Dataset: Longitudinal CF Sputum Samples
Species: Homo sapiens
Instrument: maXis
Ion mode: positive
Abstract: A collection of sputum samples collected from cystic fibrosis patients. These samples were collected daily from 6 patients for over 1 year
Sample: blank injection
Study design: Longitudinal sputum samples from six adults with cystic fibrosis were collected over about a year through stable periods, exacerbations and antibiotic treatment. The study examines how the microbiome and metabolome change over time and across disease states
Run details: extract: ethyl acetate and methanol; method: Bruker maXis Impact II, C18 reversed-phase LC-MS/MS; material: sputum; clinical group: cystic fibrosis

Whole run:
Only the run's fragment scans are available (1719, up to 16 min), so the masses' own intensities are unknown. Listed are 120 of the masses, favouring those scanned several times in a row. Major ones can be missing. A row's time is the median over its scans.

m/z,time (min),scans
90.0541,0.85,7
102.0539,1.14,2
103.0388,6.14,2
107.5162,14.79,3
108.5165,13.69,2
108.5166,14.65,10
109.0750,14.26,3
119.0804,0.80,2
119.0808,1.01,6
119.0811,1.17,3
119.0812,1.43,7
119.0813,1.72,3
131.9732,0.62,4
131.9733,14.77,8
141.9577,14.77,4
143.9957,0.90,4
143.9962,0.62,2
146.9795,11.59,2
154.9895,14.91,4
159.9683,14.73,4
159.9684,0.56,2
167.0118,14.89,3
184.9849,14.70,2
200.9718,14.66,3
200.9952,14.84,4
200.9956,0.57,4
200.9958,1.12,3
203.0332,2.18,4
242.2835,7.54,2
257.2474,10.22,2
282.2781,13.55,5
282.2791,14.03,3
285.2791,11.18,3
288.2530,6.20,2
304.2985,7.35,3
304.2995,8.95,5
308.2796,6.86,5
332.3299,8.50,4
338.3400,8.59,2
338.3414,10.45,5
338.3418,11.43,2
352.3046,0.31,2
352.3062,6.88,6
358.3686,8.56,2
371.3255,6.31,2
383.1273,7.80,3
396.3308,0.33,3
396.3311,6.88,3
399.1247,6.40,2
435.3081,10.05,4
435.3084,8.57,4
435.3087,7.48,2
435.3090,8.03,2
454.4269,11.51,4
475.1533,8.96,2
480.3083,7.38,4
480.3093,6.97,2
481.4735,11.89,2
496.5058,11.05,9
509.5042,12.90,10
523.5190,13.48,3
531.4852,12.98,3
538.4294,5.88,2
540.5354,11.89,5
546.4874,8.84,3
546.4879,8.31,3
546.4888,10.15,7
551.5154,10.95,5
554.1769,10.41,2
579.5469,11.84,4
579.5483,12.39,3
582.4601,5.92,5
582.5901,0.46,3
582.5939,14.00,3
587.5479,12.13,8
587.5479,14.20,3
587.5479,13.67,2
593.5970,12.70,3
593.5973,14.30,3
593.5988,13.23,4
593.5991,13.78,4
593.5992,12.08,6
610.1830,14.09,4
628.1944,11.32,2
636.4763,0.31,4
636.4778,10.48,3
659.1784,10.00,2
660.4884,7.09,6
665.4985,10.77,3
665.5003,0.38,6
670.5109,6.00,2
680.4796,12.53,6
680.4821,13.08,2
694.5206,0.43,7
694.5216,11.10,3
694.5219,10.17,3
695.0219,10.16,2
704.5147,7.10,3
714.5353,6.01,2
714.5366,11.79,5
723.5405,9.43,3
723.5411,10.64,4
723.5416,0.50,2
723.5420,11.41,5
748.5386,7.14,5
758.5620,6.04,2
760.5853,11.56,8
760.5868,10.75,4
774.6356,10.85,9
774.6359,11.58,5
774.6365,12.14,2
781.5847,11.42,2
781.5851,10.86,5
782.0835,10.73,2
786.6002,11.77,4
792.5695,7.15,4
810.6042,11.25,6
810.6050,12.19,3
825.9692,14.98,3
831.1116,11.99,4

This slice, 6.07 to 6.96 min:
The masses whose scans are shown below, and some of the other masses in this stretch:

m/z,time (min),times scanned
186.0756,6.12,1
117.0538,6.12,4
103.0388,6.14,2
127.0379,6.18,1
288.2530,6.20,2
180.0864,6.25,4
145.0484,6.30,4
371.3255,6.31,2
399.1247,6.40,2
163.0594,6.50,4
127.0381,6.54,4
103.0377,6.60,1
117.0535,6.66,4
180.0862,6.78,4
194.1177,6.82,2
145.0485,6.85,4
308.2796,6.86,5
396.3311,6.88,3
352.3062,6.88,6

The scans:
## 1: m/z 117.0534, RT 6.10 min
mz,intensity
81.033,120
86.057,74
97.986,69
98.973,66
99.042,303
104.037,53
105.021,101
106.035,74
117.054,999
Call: Composition C5H9O3+; not identified further. This scan alone may not settle the call.

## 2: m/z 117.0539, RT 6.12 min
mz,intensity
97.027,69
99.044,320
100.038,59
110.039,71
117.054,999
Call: Ion C5H9O3+, likely [M+H]+ of C5H8O3; structure open. Confidence 0.90.
Peak assignments:
- 99.044 = C5H7O2+ loss of H2O
- 117.054 = precursor
Ranked candidates for C5H8O3 [M+H]+:
- Levulinic acid, CC(=O)CCC(=O)O: 0.26
- not listed: 0.74

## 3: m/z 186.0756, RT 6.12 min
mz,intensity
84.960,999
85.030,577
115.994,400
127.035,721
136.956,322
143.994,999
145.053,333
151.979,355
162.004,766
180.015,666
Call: Ion formula probably C8H12NO4+. This spectrum alone may not be enough to confirm it. Some main peaks are unassigned, so the spectrum may be mixed.

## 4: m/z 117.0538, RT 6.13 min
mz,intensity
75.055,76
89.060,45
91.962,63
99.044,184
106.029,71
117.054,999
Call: Ion C5H9O3+, likely [M+H]+ of C5H8O3; structure open. Confidence 0.82.
Peak assignments:
- 89.060 = C4H9O2+ loss of CO
- 99.044 = C5H7O2+ loss of H2O
- 117.054 = precursor
Ranked candidates for C5H8O3 [M+H]+:
- Levulinic acid, CC(=O)CCC(=O)O: 0.26
- 3-Oxopentanoic acid, CCC(=O)CC(=O)O: 0.04
- 4-ethenyl-4-methyltrioxolane, C=CC1(C)COOO1: 0.04
- not listed: 0.66

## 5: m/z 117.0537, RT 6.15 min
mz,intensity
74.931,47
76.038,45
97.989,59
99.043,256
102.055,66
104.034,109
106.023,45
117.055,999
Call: Ion formula probably C5H9O3+.

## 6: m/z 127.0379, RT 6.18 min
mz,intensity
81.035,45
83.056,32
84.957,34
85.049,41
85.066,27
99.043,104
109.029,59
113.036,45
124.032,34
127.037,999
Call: Precursor loses CO to 99.043. By mass alone: 109.029 C6H5O2+. No confident formula. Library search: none.

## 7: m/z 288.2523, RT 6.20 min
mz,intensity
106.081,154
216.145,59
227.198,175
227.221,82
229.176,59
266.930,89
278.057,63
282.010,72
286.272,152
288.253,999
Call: Ion formula probably C16H34NO3+.

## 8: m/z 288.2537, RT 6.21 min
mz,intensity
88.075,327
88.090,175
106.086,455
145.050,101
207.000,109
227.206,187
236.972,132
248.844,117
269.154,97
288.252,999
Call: Tentatively Lauryl diethanolamide, CCCCCCCCCCCC(=O)N(CCO)CCO or a related isomer (C16H33NO3, [M+H]+).

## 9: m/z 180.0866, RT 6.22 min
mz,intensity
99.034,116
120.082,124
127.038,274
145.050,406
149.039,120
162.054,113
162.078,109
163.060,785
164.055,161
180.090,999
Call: Precursor loses NH3 to 163.060, H2O + NH3 to 145.050. No confident formula. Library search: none.

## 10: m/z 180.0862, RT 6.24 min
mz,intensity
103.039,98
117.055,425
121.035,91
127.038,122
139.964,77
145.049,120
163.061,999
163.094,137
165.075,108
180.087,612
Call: Composition C6H14NO5+; not identified further.

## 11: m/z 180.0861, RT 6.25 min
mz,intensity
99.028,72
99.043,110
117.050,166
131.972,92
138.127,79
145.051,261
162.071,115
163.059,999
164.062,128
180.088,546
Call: Composition C6H14NO5+; not identified further. This scan alone may not settle the call. Confidence 0.97.
Peak assignments:
- 99.043 = C5H7O2+
- 163.059 = C6H11O5+ loss of NH3
- 180.088 = precursor

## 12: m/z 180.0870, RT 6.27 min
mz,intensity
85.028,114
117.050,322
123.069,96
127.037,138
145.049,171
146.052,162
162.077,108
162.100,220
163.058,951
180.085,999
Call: Composition C6H14NO5+; not identified further. Confidence 0.91.
Peak assignments:
- 85.028 = C4H5O2+
- 145.049 = C6H9O4+ loss of H2O + NH3
- 162.077 = C6H12NO4+ loss of H2O
- 163.058 = C6H11O5+ loss of NH3
- 180.085 = precursor

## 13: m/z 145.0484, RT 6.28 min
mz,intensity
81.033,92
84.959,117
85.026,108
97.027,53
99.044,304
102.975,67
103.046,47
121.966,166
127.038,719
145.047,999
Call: Precursor loses H2O to 127.038, CH2O2 to 99.044, C2H4O2 to 85.026, CH2O2 + H2O to 81.033. Formula candidates: C6H9O4+ 0.90. If right, neutral C6H8O4, [M+H]+. If C6H9O4+: assigned product ions: 127.038 C6H7O3+, 99.044 C5H7O2+, 81.033 C5H5O+. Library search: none.

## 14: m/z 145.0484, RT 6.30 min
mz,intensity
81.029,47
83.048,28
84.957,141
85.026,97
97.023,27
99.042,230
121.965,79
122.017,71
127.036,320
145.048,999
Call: Ion formula probably C6H9O4+. May be an in-source fragment.

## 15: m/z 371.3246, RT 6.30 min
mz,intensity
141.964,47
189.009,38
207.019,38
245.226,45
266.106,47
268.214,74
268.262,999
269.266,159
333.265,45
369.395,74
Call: Formula candidates: C21H43N2O3+ 0.13. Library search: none.

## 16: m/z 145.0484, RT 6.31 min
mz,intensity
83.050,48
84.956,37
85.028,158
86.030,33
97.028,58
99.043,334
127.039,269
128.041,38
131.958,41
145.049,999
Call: Composition C6H9O4+; not identified further. Confidence 1.00.
Peak assignments:
- 83.050 = C5H7O+ loss of CH2O3
- 85.028 = C4H5O2+ loss of C2H4O2
- 97.028 = C5H5O2+ loss of CH4O2
- 99.043 = C5H7O2+ loss of CH2O2
- 127.039 = C6H7O3+ loss of H2O
- 145.049 = precursor

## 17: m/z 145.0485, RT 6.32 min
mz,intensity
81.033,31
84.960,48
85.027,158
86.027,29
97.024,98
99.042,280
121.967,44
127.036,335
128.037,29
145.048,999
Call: Ion formula probably C6H9O4+. May be an in-source fragment.

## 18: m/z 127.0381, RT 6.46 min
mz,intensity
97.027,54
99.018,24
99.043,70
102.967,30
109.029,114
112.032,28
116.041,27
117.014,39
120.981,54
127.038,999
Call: Ion formula probably C6H7O3+. May be an in-source fragment.

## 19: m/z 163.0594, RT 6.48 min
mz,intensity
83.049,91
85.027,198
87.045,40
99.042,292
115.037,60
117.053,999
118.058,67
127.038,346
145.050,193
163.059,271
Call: Composition C6H11O5+; not identified further. Confidence 1.00.
Peak assignments:
- 83.049 = C5H7O+ loss of CH4O4
- 85.027 = C4H5O2+ loss of C2H6O3
- 99.042 = C5H7O2+ loss of CH2O2 + H2O
- 115.037 = C5H7O3+ loss of CH4O2
- 117.053 = C5H9O3+ loss of CH2O2
- 127.038 = C6H7O3+ loss of 2 H2O
- 145.050 = C6H9O4+ loss of H2O
- 163.059 = precursor

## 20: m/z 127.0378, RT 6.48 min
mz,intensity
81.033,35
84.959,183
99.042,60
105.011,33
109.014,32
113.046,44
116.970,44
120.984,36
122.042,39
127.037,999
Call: Ion formula probably C6H7O3+. May be an in-source fragment.

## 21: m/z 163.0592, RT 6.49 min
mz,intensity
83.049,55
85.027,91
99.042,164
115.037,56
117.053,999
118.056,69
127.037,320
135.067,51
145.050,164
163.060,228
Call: Composition C6H11O5+; not identified further. Confidence 1.00.
Peak assignments:
- 83.049 = C5H7O+ loss of CH4O4
- 85.027 = C4H5O2+ loss of C2H6O3
- 99.042 = C5H7O2+ loss of CH2O2 + H2O
- 115.037 = C5H7O3+ loss of CH4O2
- 117.053 = C5H9O3+ loss of CH2O2
- 145.050 = C6H9O4+ loss of H2O
- 163.060 = precursor

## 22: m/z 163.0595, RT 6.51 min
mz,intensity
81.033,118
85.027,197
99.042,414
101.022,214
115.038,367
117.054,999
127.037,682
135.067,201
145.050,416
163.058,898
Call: Composition C6H11O5+; not identified further. Confidence 1.00.
Peak assignments:
- 81.033 = C5H5O+
- 85.027 = C4H5O2+ loss of C2H6O3
- 101.022 = C4H5O3+ loss of C2H6O2
- 115.038 = C5H7O3+ loss of CH4O2
- 117.054 = C5H9O3+ loss of CH2O2
- 127.037 = C6H7O3+ loss of 2 H2O
- 145.050 = C6H9O4+ loss of H2O
- 163.058 = precursor

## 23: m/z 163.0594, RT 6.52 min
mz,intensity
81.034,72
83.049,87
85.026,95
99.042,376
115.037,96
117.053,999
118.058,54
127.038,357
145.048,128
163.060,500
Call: Composition C6H11O5+; not identified further. Confidence 1.00.
Peak assignments:
- 81.034 = C5H5O+
- 83.049 = C5H7O+ loss of CH4O4
- 99.042 = C5H7O2+ loss of CH2O2 + H2O
- 117.053 = C5H9O3+ loss of CH2O2
- 127.038 = C6H7O3+ loss of 2 H2O
- 145.048 = C6H9O4+ loss of H2O
- 163.060 = precursor

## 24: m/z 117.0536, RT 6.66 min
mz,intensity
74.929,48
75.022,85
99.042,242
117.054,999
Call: Ion formula probably C5H9O3+. This scan alone may not settle the call.

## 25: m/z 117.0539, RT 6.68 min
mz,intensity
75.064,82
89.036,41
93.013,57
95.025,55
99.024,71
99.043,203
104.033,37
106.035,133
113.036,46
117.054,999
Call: Ion C5H9O3+, likely [M+H]+ of C5H8O3; structure open.

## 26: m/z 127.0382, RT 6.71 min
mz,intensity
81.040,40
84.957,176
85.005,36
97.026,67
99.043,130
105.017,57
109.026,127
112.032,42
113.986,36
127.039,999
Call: Ion formula probably C6H7O3+. May be an in-source fragment.

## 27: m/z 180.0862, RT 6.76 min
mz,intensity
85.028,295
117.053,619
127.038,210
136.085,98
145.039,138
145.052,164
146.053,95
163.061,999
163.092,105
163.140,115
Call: Precursor loses NH3 to 163.061. By mass alone: 117.053 C5H9O3+. No confident formula. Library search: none.

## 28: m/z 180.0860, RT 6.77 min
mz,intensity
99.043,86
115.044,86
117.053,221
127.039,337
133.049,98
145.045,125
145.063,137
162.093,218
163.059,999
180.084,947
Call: Precursor loses NH3 to 163.059. By mass alone: 117.053 C5H9O3+. No confident formula. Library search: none.

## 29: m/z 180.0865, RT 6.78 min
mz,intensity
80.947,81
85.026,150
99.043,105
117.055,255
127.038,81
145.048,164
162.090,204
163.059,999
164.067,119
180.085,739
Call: Ion C6H14NO5+, likely [M+NH4]+ of C6H10O5; structure open. Confidence 0.94.
Peak assignments:
- 99.043 = C5H7O2+
- 117.055 = C5H9O3+ loss of CH5NO2
- 127.038 = C6H7O3+ loss of 2 H2O + NH3
- 145.048 = C6H9O4+ loss of H2O + NH3
- 163.059 = C6H11O5+ loss of NH3
- 180.085 = precursor
Ranked candidates for C6H10O5 [M+NH4]+:
- 1,6-anhydro-b-glucose, OC1C2COC(O2)C(O)C1O: 0.07
- 1,5-Anhydro-fructose, O=C1COC(CO)C(O)C1O: 0.07
- 3,4,5-trihydroxy-6-methyloxan-2-one, CC1OC(=O)C(O)C(O)C1O: 0.07
- 3,4,5-trihydroxy-3-methyloxan-2-one, CC1(O)C(=O)OCC(O)C1O: 0.03
- not listed: 0.76

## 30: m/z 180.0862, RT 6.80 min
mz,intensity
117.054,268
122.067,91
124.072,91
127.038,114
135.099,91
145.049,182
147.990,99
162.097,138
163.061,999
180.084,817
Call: Composition C6H14NO5+; not identified further. Confidence 0.95.
Peak assignments:
- 117.054 = C5H9O3+ loss of CH5NO2
- 127.038 = C6H7O3+ loss of 2 H2O + NH3
- 145.049 = C6H9O4+ loss of H2O + NH3
- 163.061 = C6H11O5+ loss of NH3
- 180.084 = precursor

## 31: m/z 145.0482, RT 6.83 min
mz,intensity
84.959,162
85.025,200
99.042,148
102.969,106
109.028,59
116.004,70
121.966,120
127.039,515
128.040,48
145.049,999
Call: Ion formula probably C6H9O4+. May be an in-source fragment.

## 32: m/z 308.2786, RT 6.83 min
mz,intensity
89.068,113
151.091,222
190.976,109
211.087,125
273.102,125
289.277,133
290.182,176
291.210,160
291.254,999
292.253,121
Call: No confident formula. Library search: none.

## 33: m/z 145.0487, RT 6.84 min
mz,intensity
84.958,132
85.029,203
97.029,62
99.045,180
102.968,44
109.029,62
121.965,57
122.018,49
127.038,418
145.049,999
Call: Ion formula probably C6H9O4+. May be an in-source fragment. Confidence 0.69.
Peak assignments:
- 85.029 = C4H5O2+ loss of C2H4O2
- 97.029 = C5H5O2+ loss of CH4O2
- 99.045 = C5H7O2+ loss of CH2O2
- 109.029 = C6H5O2+ loss of 2 H2O
- 127.038 = C6H7O3+ loss of H2O
- 145.049 = precursor

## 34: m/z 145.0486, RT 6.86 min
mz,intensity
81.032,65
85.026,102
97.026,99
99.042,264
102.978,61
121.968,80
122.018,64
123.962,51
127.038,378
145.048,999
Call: Precursor loses H2O to 127.038, CH2O2 to 99.042, CH2O2 + H2O to 81.032. No confident formula. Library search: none.

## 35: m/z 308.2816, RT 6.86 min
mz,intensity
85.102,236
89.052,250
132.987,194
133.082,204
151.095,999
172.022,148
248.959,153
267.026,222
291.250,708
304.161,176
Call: By mass alone: 85.102 C6H13+. No confident formula. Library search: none.

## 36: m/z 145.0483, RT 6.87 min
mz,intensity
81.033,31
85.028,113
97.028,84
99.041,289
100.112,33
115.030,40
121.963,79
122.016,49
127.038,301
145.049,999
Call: Precursor loses H2O to 127.038, C2H4O2 to 85.028, CH2O2 + H2O to 81.033. By mass alone: 85.028 C4H5O2+. No confident formula. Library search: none.

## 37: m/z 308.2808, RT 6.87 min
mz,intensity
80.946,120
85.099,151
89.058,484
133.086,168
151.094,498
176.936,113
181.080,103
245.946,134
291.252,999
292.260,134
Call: Ion formula probably C16H38NO4+. Some main peaks are unassigned, so the spectrum may be mixed.

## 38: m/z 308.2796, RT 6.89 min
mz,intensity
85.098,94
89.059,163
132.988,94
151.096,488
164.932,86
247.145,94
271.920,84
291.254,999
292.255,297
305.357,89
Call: Ion formula probably C16H38NO4+. This spectrum alone may not be enough to confirm it. Confidence 0.56.
Peak assignments:
- 151.096 = C6H15O4+
- 291.254 = C16H35O4+ loss of NH3
Ranked candidates for C16H34O4 [M+NH4]+:
- 2-[2-(2-decoxyethoxy)ethoxy]ethanol, CCCCCCCCCCOCCOCCOCCO: 0.21
- 2-[2-(2-decan-2-yloxyethoxy)ethoxy]ethanol, CCCCCCCCC(C)OCCOCCOCCO: 0.10
- not listed: 0.69

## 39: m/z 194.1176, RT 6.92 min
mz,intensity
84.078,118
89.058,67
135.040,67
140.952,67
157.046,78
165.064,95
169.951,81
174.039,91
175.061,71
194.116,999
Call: Ion formula probably C11H16NO2+. This spectrum alone may not be enough to confirm it.

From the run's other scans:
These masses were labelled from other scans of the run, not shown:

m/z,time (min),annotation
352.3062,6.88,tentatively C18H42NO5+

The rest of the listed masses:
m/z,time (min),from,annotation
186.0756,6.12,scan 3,tentatively C8H12NO4+ (the spectrum may be mixed)
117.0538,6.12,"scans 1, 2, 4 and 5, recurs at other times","probably C5H8O3 [M+H]+ (perhaps background, or a peak's tail)"
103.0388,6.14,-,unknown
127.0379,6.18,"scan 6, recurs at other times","unknown (perhaps background, or a peak's tail)"
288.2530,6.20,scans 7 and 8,"tentatively Lauryl diethanolamide or an isomer, C16H33NO3 [M+H]+, usually a lab contaminant"
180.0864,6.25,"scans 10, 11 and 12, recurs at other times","probably C6H14NO5+ (perhaps background, or a peak's tail)"
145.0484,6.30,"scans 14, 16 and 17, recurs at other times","tentatively C6H9O4+ (perhaps background, or a peak's tail)"
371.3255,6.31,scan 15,unknown
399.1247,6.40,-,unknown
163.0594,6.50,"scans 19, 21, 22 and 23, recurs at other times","C6H11O5+ (perhaps background, or a peak's tail)"
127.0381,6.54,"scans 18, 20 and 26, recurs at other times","tentatively C6H7O3+ (perhaps background, or a peak's tail)"
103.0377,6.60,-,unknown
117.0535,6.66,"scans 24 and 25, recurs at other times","probably C5H8O3 [M+H]+ (perhaps background, or a peak's tail)"
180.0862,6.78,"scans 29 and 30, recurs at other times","probably C6H10O5 [M+NH4]+ (perhaps background, or a peak's tail)"
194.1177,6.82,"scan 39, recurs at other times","tentatively C11H16NO2+ (perhaps background, or a peak's tail)"
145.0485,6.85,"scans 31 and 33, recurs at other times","tentatively C6H9O4+ (perhaps background, or a peak's tail)"
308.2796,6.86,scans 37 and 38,tentatively C16H38NO4+ (the spectrum may be mixed)
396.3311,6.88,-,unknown